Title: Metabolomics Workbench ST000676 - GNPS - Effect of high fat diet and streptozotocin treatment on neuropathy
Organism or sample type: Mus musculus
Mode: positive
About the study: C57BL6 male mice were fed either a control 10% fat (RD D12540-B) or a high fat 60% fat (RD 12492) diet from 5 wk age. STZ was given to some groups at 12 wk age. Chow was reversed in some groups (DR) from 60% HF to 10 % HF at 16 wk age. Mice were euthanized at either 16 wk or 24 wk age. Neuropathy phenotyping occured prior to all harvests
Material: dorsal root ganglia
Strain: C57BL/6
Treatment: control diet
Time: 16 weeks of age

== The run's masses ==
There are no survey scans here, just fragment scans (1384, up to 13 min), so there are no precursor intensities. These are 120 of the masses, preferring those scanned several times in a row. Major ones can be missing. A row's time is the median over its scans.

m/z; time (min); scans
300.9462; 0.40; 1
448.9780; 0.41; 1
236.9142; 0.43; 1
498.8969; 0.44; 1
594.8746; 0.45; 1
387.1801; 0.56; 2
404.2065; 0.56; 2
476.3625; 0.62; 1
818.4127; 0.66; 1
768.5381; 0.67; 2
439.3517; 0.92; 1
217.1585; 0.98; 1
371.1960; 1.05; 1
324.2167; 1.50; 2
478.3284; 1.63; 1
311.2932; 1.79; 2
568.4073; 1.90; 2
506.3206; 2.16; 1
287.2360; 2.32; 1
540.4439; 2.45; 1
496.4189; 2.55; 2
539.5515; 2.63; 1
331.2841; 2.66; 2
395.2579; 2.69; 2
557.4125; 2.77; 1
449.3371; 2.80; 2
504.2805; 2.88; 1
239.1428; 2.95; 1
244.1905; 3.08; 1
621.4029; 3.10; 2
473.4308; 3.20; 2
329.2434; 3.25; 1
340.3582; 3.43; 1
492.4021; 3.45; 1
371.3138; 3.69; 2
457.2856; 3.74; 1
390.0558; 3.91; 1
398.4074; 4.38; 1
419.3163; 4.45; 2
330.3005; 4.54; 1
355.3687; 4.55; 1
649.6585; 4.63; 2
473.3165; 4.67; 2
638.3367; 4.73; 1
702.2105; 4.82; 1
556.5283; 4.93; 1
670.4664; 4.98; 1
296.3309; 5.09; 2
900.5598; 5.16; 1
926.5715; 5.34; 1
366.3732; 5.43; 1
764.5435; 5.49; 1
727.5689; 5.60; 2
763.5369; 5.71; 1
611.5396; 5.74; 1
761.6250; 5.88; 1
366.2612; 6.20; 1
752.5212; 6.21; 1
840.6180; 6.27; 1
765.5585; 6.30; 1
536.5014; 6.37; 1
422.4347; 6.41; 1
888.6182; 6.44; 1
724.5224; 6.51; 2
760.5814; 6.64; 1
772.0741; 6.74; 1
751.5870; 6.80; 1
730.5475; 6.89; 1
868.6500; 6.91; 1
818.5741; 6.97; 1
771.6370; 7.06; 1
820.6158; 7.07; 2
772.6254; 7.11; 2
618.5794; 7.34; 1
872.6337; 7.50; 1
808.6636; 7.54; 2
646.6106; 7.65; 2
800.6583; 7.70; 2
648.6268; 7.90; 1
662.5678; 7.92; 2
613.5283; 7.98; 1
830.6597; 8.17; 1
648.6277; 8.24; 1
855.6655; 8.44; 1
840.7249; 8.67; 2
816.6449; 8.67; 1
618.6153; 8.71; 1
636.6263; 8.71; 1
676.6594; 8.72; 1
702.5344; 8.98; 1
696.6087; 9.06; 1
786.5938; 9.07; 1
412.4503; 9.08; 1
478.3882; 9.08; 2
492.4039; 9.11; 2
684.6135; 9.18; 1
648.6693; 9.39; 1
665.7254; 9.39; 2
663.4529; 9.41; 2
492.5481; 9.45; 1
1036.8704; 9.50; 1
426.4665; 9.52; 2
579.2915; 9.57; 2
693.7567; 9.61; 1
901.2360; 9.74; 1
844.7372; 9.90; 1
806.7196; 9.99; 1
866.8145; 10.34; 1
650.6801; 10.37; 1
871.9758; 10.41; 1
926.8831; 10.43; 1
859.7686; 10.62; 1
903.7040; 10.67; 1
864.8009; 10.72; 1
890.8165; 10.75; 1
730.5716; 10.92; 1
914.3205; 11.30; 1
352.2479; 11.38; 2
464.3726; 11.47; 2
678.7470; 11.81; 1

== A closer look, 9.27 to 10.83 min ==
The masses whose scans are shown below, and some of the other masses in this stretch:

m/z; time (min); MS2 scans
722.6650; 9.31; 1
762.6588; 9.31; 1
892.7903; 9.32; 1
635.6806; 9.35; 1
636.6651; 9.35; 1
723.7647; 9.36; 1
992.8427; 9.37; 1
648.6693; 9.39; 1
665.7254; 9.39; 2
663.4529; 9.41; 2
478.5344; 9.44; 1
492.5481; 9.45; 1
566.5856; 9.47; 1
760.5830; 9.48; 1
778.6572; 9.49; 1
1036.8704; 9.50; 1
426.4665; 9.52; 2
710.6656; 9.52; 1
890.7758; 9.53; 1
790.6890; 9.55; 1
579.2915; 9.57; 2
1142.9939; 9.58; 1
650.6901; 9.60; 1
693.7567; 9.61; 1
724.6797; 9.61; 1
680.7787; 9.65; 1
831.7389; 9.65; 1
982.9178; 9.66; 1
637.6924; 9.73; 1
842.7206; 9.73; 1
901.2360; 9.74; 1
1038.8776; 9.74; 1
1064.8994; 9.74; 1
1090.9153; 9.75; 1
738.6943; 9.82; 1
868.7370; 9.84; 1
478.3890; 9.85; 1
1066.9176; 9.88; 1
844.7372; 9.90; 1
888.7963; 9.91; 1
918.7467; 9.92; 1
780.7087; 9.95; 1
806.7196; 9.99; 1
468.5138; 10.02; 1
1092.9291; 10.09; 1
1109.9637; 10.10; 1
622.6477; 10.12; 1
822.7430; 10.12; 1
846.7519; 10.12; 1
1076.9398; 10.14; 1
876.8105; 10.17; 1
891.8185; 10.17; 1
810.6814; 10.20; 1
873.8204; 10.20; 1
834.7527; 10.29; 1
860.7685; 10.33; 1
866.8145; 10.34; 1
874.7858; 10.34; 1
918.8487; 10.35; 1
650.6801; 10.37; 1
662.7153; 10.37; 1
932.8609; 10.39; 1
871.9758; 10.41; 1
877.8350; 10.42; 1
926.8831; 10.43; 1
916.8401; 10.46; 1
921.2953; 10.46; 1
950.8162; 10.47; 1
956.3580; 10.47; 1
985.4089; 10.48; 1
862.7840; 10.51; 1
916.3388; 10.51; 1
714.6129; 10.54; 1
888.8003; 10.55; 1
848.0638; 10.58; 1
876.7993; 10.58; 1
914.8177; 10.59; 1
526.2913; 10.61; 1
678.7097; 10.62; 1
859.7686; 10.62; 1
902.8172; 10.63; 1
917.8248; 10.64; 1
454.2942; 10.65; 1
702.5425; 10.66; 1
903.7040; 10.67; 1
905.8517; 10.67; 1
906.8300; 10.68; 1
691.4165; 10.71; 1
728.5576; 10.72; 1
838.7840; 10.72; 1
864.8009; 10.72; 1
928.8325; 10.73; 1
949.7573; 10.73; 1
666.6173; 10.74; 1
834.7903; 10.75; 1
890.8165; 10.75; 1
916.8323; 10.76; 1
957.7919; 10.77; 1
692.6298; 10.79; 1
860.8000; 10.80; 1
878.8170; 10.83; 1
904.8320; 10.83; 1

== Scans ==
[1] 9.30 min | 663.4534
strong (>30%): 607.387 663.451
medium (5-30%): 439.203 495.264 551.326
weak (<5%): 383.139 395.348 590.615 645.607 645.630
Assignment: Tentative: Tris(2,4-di-tert-butylphenyl)phosphate (C42H63O4P, [M+H]+), O(c1ccc(C(C)(C)C)cc1C(C)(C)C)P(=O)(Oc1ccc(C(C)(C)C)cc1C(C)(C)C)Oc1ccc(C(C)(C)C)cc1C(C)(C)C, or a close isomer.
Assigned peaks: 383.139: C22H24O4P+; 439.203: C26H32O4P+; 495.264: C30H40O4P+; 551.326: C34H48O4P+; 607.387: C38H56O4P+; 663.451: C42H64O4P+ (precursor)

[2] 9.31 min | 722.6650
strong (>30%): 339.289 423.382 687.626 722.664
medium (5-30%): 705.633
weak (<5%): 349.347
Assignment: diacylglycerol; DG 18:1_24:1; C45H84O5; [M+NH4]+. Double-bond positions are not determined.
Assigned peaks: 339.289: C21H39O3+; 423.382: C27H51O3+; 687.626: C45H83O4+; 722.664: C45H88NO5+ (precursor)

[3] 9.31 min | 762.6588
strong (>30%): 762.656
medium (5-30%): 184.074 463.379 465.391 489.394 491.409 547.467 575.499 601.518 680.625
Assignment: triacylglycerol; TG 44:3; C47H84O6; [M+NH4]+. Only the total of carbons and double bonds is known.
Assigned peaks: 463.379: C29H51O4+; 465.391: C29H53O4+; 489.394: C31H53O4+; 491.409: C31H55O4+; 575.499: C37H67O4+; 601.518: C39H69O4+; 762.656: C47H88NO6+ (precursor)

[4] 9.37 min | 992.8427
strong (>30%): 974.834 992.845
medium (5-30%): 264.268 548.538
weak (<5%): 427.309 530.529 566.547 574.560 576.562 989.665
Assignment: Ion C60H114NO9+, likely [M+H]+ of C60H113NO9; structure open. (p = 0.98).
Assigned peaks: 264.268: C18H34N+; 548.538: C36H70NO2+; 974.834: C60H112NO8+; 992.845: C60H114NO9+ (precursor)
Possible structures for C60H113NO9 [M+H]+ (probability): CCCCCCCCC=CCCCCCCCC(=O)OCC1OC(OCC(NC(=O)CCCCCCCCCCCCCCCCC)C(O)C=CCCCCCCCCCCCCC)C(O)C(O)C1O (in silico), p=0.09; CCCCCCC=CCCCCCCCCCC(=O)OC1C(OCC(NC(=O)CCCCCCCCCCCCCCCCC)C(O)C=CCCCCCCCCCCCCC)OC(CO)C(O)C1O (in silico), p=0.06; not listed, p=0.85

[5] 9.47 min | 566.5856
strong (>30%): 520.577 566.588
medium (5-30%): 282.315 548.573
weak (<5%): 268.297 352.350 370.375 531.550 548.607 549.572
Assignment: Ion C37H76NO2+, likely [M+H]+ of C37H75NO2; structure open. (p = 0.95).
Assigned peaks: 282.315: C19H40N+; 520.577: C36H74N+; 548.573: C37H74NO+; 566.588: C37H76NO2+ (precursor)

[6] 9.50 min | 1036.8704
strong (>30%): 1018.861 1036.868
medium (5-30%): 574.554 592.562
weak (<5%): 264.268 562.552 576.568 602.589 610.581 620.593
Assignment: Ion C62H118NO10+, likely [M+H]+ of C62H117NO10; structure open. (p = 0.98). Likely class: Sphingolipids.
Assigned peaks: 264.268: C18H34N+; 574.554: C38H72NO2+; 592.562: C38H74NO3+; 1018.861: C62H116NO9+; 1036.868: C62H118NO10+ (precursor)

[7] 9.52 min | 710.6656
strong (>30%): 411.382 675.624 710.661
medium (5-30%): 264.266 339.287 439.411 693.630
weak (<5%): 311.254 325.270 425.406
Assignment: Fragments are those of a diacylglycerol. Mass fits DG 18:1_23:0, C44H84O5, as [M+NH4]+.
Assigned peaks: 339.287: C21H39O3+; 411.382: C26H51O3+; 675.624: C44H83O4+; 710.661: C44H88NO5+ (precursor)

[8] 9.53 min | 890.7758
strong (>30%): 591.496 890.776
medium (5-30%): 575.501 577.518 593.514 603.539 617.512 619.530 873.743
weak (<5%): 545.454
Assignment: Composition C55H104NO7+; not identified further. (p = 0.99).
Assigned peaks: 545.454: C35H61O4+; 575.501: C37H67O4+; 577.518: C37H69O4+; 591.496: C37H67O5+; 593.514: C37H69O5+; 603.539: C39H71O4+; 617.512: C39H69O5+; 619.530: C39H71O5+; 890.776: C55H104NO7+ (precursor)

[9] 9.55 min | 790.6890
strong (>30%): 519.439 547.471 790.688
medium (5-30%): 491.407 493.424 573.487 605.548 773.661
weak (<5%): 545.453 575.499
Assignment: [M+NH4]+ of TG 46:3, C49H88O6 (rule-based lipid annotation).
Assigned peaks: 491.407: C31H55O4+; 493.424: C31H57O4+; 519.439: C33H59O4+; 545.453: C35H61O4+; 547.471: C35H63O4+; 573.487: C37H65O4+; 605.548: C39H73O4+; 773.661: C49H89O6+; 790.688: C49H92NO6+ (precursor)

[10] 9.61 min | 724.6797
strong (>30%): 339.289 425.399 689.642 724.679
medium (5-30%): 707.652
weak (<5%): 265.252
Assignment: The fragments point to diacylglycerol: DG 18:1_24:0, C45H86O5, [M+NH4]+. Double-bond positions are not determined.
Assigned peaks: 339.289: C21H39O3+; 425.399: C27H53O3+; 689.642: C45H85O4+; 707.652: C45H87O5+; 724.679: C45H90NO5+ (precursor)

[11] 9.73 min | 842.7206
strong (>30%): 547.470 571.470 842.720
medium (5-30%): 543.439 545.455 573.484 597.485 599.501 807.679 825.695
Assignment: triacylglycerol; TG 50:5; C53H92O6; [M+NH4]+.
Assigned peaks: 543.439: C35H59O4+; 545.455: C35H61O4+; 547.470: C35H63O4+; 571.470: C37H63O4+; 573.484: C37H65O4+; 597.485: C39H65O4+; 599.501: C39H67O4+; 807.679: C53H91O5+; 825.695: C53H93O6+; 842.720: C53H96NO6+ (precursor)

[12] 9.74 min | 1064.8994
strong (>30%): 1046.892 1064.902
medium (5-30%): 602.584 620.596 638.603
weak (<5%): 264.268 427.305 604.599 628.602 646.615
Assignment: Ion C64H122NO10+, likely [M+H]+ of C64H121NO10; structure open. (p = 0.98). Likely class: Sphingolipids.
Assigned peaks: 602.584: C40H76NO2+; 620.596: C40H78NO3+; 638.603: C40H80NO4+; 1046.892: C64H120NO9+; 1064.902: C64H122NO10+ (precursor)
Possible structures for C64H121NO10 [M+H]+ (probability): CCCCCCC=CCCCCCCCCCC(=O)OC1C(OCC(NC(=O)C(O)CCCCCCCCCCCCCCCCCCCC)C(O)C=CCCCCCCCCCCCCC)OC(CO)C(O)C1O, p=0.29; not listed, p=0.71

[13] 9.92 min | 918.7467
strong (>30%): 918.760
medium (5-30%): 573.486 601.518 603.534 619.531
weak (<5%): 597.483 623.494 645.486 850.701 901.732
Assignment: Tentative composition C59H100NO6+.
Assigned peaks: 573.486: C37H65O4+; 597.483: C39H65O4+; 601.518: C39H69O4+; 603.534: C39H71O4+; 619.531: C39H71O5+; 623.494: C40H65NO4+•; 645.486: C43H65O4+; 850.701: C58H92NO3+; 901.732: C59H97O6+; 918.760: C59H100NO6+ (precursor)

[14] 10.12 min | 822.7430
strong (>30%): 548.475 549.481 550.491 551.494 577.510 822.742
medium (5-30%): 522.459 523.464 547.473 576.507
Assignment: Tentative composition C51H98NO6+. What was isolated is the M+2 isotope of that ion.

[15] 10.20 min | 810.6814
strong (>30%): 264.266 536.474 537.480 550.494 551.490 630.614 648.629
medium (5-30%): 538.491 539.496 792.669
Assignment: Ion C48H92NO8+, likely [M+H]+ of C48H91NO8; structure open. (p = 0.86).
Assigned peaks: 630.614: C42H80NO2+; 648.629: C42H82NO3+; 792.669: C48H90NO7+

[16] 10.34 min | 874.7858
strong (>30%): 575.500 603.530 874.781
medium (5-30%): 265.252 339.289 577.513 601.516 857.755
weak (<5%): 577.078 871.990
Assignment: [M+NH4]+ of TG 52:3, C55H100O6 (rule-based lipid annotation). Sum composition; the individual chains are not resolved.
Assigned peaks: 265.252: C18H33O+; 339.289: C21H39O3+; 575.500: C37H67O4+; 601.516: C39H69O4+; 603.530: C39H71O4+; 857.755: C55H101O6+; 874.781: C55H104NO6+ (precursor)

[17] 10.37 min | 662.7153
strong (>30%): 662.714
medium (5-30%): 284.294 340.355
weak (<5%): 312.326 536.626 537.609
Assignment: Tentative composition C45H92NO+. (p = 0.67).
Assigned peaks: 284.294: C18H38NO+; 312.326: C20H42NO+; 340.355: C22H46NO+; 662.714: C45H92NO+ (precursor)
Possible structures for C45H91NO [M+H]+ (probability): CCCCCCCCCCCCCCCCCCCCCCCNC(=O)CCCCCCCCCCCCCCCCCCCCC (in silico), p=0.17; not listed, p=0.83

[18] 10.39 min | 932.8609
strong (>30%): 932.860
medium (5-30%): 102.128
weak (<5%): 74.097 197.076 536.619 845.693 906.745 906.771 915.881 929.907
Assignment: Tentative composition C59H114NO6+. (p = 0.72)

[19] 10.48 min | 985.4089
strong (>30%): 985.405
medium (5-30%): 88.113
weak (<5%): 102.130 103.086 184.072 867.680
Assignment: Small ions: 103.086 C4H11N2O+, 88.113 C5H14N+.

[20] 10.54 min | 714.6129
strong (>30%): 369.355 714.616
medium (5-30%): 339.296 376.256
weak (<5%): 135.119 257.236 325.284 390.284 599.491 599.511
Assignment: Fragments are those of a cholesteryl ester. Mass fits CE 22:6, C49H76O2, as [M+NH4]+.

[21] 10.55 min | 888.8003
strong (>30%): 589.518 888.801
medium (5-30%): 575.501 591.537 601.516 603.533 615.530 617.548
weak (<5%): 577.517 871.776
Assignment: triacylglycerol; TG 53:3; C56H102O6; [M+NH4]+. Only the total of carbons and double bonds is known.
Assigned peaks: 575.501: C37H67O4+; 577.517: C37H69O4+; 589.518: C38H69O4+; 591.537: C38H71O4+; 601.516: C39H69O4+; 603.533: C39H71O4+; 615.530: C40H71O4+; 617.548: C40H73O4+; 871.776: C56H103O6+; 888.801: C56H106NO6+ (precursor)

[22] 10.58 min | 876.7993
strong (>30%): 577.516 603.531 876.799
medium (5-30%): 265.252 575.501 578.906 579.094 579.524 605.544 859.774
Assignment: triacylglycerol; TG 52:2; C55H102O6; [M+NH4]+. Only the total of carbons and double bonds is known.
Assigned peaks: 265.252: C18H33O+; 575.501: C37H67O4+; 577.516: C37H69O4+; 603.531: C39H71O4+; 859.774: C55H103O6+; 876.799: C55H106NO6+ (precursor)

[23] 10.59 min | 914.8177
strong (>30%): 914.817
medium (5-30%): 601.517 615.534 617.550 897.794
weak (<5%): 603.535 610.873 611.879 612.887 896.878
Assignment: Level 3: TG 55:4 | C58H104O6 | [M+NH4]+. Only the total of carbons and double bonds is known.
Assigned peaks: 601.517: C39H69O4+; 603.535: C39H71O4+; 615.534: C40H71O4+; 617.550: C40H73O4+; 897.794: C58H105O6+; 914.817: C58H108NO6+ (precursor)

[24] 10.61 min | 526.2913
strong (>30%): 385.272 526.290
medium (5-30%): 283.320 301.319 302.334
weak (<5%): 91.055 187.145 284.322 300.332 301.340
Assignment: LPE 22:6, C27H44NO7P, [M+H]+; lysophosphatidylethanolamine by its class-specific fragments. Double-bond position and branching are not determined.
Assigned peaks: 385.272: C25H37O3+; 526.290: C27H45NO7P+ (precursor)

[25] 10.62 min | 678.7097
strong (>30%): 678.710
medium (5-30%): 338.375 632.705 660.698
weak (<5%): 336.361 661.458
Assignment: Tentative composition C45H92NO2+. (p = 0.66).
Assigned peaks: 632.705: C44H90N+; 660.698: C45H90NO+; 678.710: C45H92NO2+ (precursor)
Possible structures for C45H91NO2 [M+H]+ (probability): 2-[di(henicosyl)amino]propanoic acid, CCCCCCCCCCCCCCCCCCCCCN(CCCCCCCCCCCCCCCCCCCCC)C(C)C(=O)O, p=0.07; 2-[di(icosyl)amino]pentanoic acid, CCCCCCCCCCCCCCCCCCCCN(CCCCCCCCCCCCCCCCCCCC)C(CCC)C(=O)O, p=0.04; not listed, p=0.89

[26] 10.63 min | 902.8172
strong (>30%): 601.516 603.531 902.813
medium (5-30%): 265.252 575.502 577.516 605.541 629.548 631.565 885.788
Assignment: Composition C57H108NO6+; not identified further. (p = 1.00).
Assigned peaks: 265.252: C18H33O+; 575.502: C37H67O4+; 577.516: C37H69O4+; 601.516: C39H69O4+; 603.531: C39H71O4+; 605.541: C38H71NO4+•; 629.548: C41H73O4+; 631.565: C41H75O4+; 885.788: C57H105O6+; 902.813: C57H108NO6+ (precursor)

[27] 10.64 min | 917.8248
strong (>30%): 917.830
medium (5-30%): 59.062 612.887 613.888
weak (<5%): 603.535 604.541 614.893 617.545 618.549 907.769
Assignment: Composition C57H109N2O6+; not identified further. This ion alone may not settle the call.

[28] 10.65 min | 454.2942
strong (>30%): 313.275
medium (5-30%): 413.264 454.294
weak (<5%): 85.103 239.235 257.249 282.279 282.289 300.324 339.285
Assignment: Lipid: LPE 16:0 (C21H44NO7P, [M+H]+). Branching and the place of the chain on the backbone are not determined.
Assigned peaks: 300.324: C19H42NO+; 313.275: C19H37O3+; 413.264: C19H42O7P+; 454.294: C21H45NO7P+ (precursor)

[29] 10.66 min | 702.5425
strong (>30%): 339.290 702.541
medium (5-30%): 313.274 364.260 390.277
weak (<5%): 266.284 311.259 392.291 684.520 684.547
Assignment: Composition C39H77NO7P+; not identified further. (p = 0.99).
Assigned peaks: 311.259: C19H35O3+; 313.274: C19H37O3+; 339.290: C21H39O3+; 364.260: C18H39NO4P+; 390.277: C20H41NO4P+; 392.291: C20H43NO4P+; 702.541: C39H77NO7P+ (precursor)

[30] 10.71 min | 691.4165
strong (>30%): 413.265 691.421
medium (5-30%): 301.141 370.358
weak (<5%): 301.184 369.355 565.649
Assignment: Tentative composition C40H60NaO8+. This scan alone may not settle the call. (p = 0.80).
Assigned peaks: 413.265: C24H38NaO4+; 691.421: C40H60NaO8+ (precursor)

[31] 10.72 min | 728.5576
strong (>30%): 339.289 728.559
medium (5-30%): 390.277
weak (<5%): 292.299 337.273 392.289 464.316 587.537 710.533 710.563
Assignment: Ion C41H79NO7P+, likely [M+H]+ of C41H78NO7P; structure open. (p = 1.00).
Assigned peaks: 339.289: C21H39O3+; 587.537: C39H71O3+; 728.559: C41H79NO7P+ (precursor)

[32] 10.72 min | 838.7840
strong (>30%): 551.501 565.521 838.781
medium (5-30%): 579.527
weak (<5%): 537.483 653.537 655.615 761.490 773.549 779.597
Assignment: [M+NH4]+ of TG 49:0, C52H100O6 (rule-based lipid annotation). Sum composition; the individual chains are not resolved.
Assigned peaks: 551.501: C35H67O4+; 565.521: C36H69O4+; 838.781: C52H104NO6+ (precursor)

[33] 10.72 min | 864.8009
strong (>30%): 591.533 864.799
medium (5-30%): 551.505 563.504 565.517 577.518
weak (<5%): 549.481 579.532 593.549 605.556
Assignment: Level 3: TG 51:1 | C54H102O6 | [M+NH4]+. Sum composition; the individual chains are not resolved.
Assigned peaks: 551.505: C35H67O4+; 563.504: C36H67O4+; 565.517: C36H69O4+; 577.518: C37H69O4+; 579.532: C37H71O4+; 591.533: C38H71O4+; 593.549: C38H73O4+; 864.799: C54H106NO6+ (precursor)

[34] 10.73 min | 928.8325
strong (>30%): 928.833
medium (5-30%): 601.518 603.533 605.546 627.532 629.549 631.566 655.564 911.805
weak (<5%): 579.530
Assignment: [M+NH4]+ of TG 56:4, C59H106O6 (rule-based lipid annotation).
Assigned peaks: 601.518: C39H69O4+; 603.533: C39H71O4+; 605.546: C39H73O4+; 627.532: C41H71O4+; 629.549: C41H73O4+; 631.566: C41H75O4+; 655.564: C43H75O4+; 911.805: C59H107O6+; 928.833: C59H110NO6+ (precursor)

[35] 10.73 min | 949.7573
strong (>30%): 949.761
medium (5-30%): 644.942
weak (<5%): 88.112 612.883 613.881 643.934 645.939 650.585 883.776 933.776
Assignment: Appears at about the same time as scan 34, and together they fit one molecule, C59H106O6, as [M+NH4]+ there and [M+K]+ here. So this ion is probably C59H106KO6+.

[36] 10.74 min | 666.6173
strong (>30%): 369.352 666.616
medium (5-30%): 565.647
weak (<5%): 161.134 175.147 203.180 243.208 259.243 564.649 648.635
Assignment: Lipid: CE 18:2 (C45H76O2, [M+NH4]+).
Assigned peaks: 369.352: C27H45+; 666.616: C45H80NO2+ (precursor)

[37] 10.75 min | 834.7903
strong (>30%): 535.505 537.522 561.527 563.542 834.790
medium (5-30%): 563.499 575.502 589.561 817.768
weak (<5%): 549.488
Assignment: Ion C53H104NO5+, likely [M+NH4]+ of C53H100O5; structure open. (p = 0.97).
Assigned peaks: 535.505: C35H67O3+; 537.522: C35H69O3+; 549.488: C35H65O4+; 561.527: C37H69O3+; 563.499: C36H67O4+; 563.542: C37H71O3+; 817.768: C53H101O5+; 834.790: C53H104NO5+ (precursor)

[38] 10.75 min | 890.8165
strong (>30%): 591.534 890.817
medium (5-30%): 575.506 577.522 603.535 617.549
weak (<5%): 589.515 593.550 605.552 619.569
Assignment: [M+NH4]+ of TG 53:2, C56H104O6 (rule-based lipid annotation). Only the total of carbons and double bonds is known.
Assigned peaks: 575.506: C37H67O4+; 577.522: C37H69O4+; 589.515: C38H69O4+; 591.534: C38H71O4+; 593.550: C38H73O4+; 603.535: C39H71O4+; 605.552: C39H73O4+; 617.549: C40H73O4+; 619.569: C40H75O4+; 890.817: C56H108NO6+ (precursor)

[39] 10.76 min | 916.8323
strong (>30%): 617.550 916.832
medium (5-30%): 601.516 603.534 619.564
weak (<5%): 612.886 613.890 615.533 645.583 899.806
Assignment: Lipid: TG 55:3 (C58H106O6, [M+NH4]+).
Assigned peaks: 601.516: C39H69O4+; 603.534: C39H71O4+; 617.550: C40H73O4+; 619.564: C40H75O4+; 899.806: C58H107O6+; 916.832: C58H110NO6+ (precursor)

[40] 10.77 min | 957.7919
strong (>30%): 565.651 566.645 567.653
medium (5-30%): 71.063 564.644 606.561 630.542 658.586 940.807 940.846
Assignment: Tentative composition C61H106NaO6+. This ion alone may not settle the call.

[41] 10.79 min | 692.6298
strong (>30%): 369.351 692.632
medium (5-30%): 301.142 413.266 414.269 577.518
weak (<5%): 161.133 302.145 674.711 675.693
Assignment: Tentative composition C47H82NO2+. (p = 0.86). Likely class: Steroids and steroid derivatives.
Assigned peaks: 369.351: C27H45+; 577.518: C40H67NO+•; 692.632: C47H82NO2+ (precursor)

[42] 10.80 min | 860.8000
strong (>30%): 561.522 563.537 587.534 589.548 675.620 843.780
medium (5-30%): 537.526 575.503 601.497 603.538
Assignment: Composition C55H106NO5+; not identified further. (p = 0.99). Likely class: Glycerolipids.
Assigned peaks: 537.526: C35H69O3+; 561.522: C37H69O3+; 563.537: C37H71O3+; 575.503: C37H67O4+; 603.538: C39H71O4+; 675.620: C43H81NO4+•; 843.780: C55H103O5+

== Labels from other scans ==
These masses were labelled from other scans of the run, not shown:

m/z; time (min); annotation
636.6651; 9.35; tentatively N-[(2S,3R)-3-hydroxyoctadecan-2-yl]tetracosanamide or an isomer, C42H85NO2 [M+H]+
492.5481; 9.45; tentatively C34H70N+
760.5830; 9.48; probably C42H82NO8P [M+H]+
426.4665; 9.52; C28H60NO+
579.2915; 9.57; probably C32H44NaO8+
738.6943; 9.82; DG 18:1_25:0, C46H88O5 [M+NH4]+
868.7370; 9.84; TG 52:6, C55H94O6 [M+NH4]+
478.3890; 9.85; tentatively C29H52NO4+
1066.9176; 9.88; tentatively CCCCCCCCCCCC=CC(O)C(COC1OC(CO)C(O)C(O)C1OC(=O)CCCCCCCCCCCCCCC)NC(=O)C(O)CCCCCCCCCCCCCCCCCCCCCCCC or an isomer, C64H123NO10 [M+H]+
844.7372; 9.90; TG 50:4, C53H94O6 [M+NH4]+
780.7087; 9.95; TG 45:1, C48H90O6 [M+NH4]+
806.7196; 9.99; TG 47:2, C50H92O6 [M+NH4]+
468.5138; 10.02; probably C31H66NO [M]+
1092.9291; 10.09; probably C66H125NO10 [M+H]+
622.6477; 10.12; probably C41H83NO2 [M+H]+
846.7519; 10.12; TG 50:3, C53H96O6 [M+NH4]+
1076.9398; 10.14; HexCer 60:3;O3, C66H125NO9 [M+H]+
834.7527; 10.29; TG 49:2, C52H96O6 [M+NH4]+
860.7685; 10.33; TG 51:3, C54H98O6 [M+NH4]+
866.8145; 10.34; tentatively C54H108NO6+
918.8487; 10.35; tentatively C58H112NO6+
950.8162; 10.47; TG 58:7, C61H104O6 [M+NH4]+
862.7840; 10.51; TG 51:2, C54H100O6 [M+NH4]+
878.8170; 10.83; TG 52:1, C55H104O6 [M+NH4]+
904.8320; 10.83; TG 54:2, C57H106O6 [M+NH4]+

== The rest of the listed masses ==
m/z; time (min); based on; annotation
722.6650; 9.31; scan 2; DG 18:1_24:1, C45H84O5 [M+NH4]+
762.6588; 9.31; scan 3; TG 44:3, C47H84O6 [M+NH4]+
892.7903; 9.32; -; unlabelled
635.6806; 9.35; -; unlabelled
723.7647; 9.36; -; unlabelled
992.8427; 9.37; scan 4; probably C60H113NO9 [M+H]+
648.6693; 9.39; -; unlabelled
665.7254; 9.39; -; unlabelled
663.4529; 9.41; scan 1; tentatively Tris(2,4-di-tert-butylphenyl)phosphate or an isomer, C42H63O4P [M+H]+, usually a lab contaminant
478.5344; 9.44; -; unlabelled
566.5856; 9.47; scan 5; probably C37H75NO2 [M+H]+
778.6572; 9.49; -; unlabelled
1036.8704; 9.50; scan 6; probably C62H117NO10 [M+H]+
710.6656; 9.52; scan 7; DG 18:1_23:0, C44H84O5 [M+NH4]+
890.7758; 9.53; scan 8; C55H104NO7+
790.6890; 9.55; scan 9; TG 46:3, C49H88O6 [M+NH4]+
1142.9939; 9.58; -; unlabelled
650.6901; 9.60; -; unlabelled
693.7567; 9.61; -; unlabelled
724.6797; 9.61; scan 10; DG 18:1_24:0, C45H86O5 [M+NH4]+
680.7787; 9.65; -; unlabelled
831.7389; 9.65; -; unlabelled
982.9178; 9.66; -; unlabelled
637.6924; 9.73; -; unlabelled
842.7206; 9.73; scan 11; TG 50:5, C53H92O6 [M+NH4]+
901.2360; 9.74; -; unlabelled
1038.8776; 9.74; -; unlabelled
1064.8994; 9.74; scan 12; probably C64H121NO10 [M+H]+
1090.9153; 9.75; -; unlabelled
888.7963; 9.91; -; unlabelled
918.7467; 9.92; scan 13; tentatively C59H100NO6+
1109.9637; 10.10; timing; probably [M+NH4]+ of the molecule that gives 1092.9291 (C66H125NO10)
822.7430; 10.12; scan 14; perhaps an isotope peak of C51H98NO6+
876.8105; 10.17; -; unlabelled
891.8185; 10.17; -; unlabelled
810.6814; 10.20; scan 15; probably C48H91NO8 [M+H]+
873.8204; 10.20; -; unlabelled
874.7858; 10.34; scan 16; TG 52:3, C55H100O6 [M+NH4]+
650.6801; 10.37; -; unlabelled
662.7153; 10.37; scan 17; tentatively C45H92NO+
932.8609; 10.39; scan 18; tentatively C59H114NO6+
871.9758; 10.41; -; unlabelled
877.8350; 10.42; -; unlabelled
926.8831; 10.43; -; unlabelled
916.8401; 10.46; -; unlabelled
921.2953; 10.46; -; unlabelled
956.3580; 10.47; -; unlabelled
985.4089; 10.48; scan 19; unlabelled
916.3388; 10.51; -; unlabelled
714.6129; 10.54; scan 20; CE 22:6, C49H76O2 [M+NH4]+
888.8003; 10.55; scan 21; TG 53:3, C56H102O6 [M+NH4]+
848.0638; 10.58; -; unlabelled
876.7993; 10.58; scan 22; TG 52:2, C55H102O6 [M+NH4]+
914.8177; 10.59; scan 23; TG 55:4, C58H104O6 [M+NH4]+
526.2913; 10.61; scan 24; LPE 22:6, C27H44NO7P [M+H]+
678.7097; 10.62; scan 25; tentatively C45H92NO2+
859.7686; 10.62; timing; probably [M+H]+ of the molecule that gives 876.7993 (TG 52:2)
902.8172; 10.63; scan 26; C57H108NO6+
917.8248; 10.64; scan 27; probably C57H109N2O6+
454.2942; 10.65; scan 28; LPE 16:0, C21H44NO7P [M+H]+
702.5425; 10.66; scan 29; C39H77NO7P+
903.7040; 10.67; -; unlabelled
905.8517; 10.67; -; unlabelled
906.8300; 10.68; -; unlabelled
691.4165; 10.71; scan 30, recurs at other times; tentatively C40H60NaO8+ (perhaps background, or a peak's tail)
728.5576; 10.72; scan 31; probably C41H78NO7P [M+H]+
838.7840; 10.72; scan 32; TG 49:0, C52H100O6 [M+NH4]+
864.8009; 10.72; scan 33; TG 51:1, C54H102O6 [M+NH4]+
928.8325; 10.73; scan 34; TG 56:4, C59H106O6 [M+NH4]+
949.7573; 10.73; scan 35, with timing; probably [M+K]+ of the molecule that gives 928.8325 (TG 56:4)
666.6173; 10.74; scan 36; CE 18:2, C45H76O2 [M+NH4]+
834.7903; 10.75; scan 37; probably C53H100O5 [M+NH4]+
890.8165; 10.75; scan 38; TG 53:2, C56H104O6 [M+NH4]+
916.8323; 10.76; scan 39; TG 55:3, C58H106O6 [M+NH4]+
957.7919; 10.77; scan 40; tentatively C61H106NaO6+
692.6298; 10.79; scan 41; tentatively C47H82NO2+
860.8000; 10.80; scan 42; C55H106NO5+

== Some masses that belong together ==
- At 10.09 min, 2 masses probably come from one molecule, C66H125NO10: 1092.9291 [M+H]+ and 1109.9637 [M+NH4]+.
- At 10.58 min, 2 masses probably come from one molecule, TG 52:2 (C55H102O6): 876.7993 [M+NH4]+ and 859.7686 [M+H]+.
- At 10.73 min, 2 masses probably come from one molecule, TG 56:4 (C59H106O6): 928.8325 [M+NH4]+ and 949.7573 [M+K]+.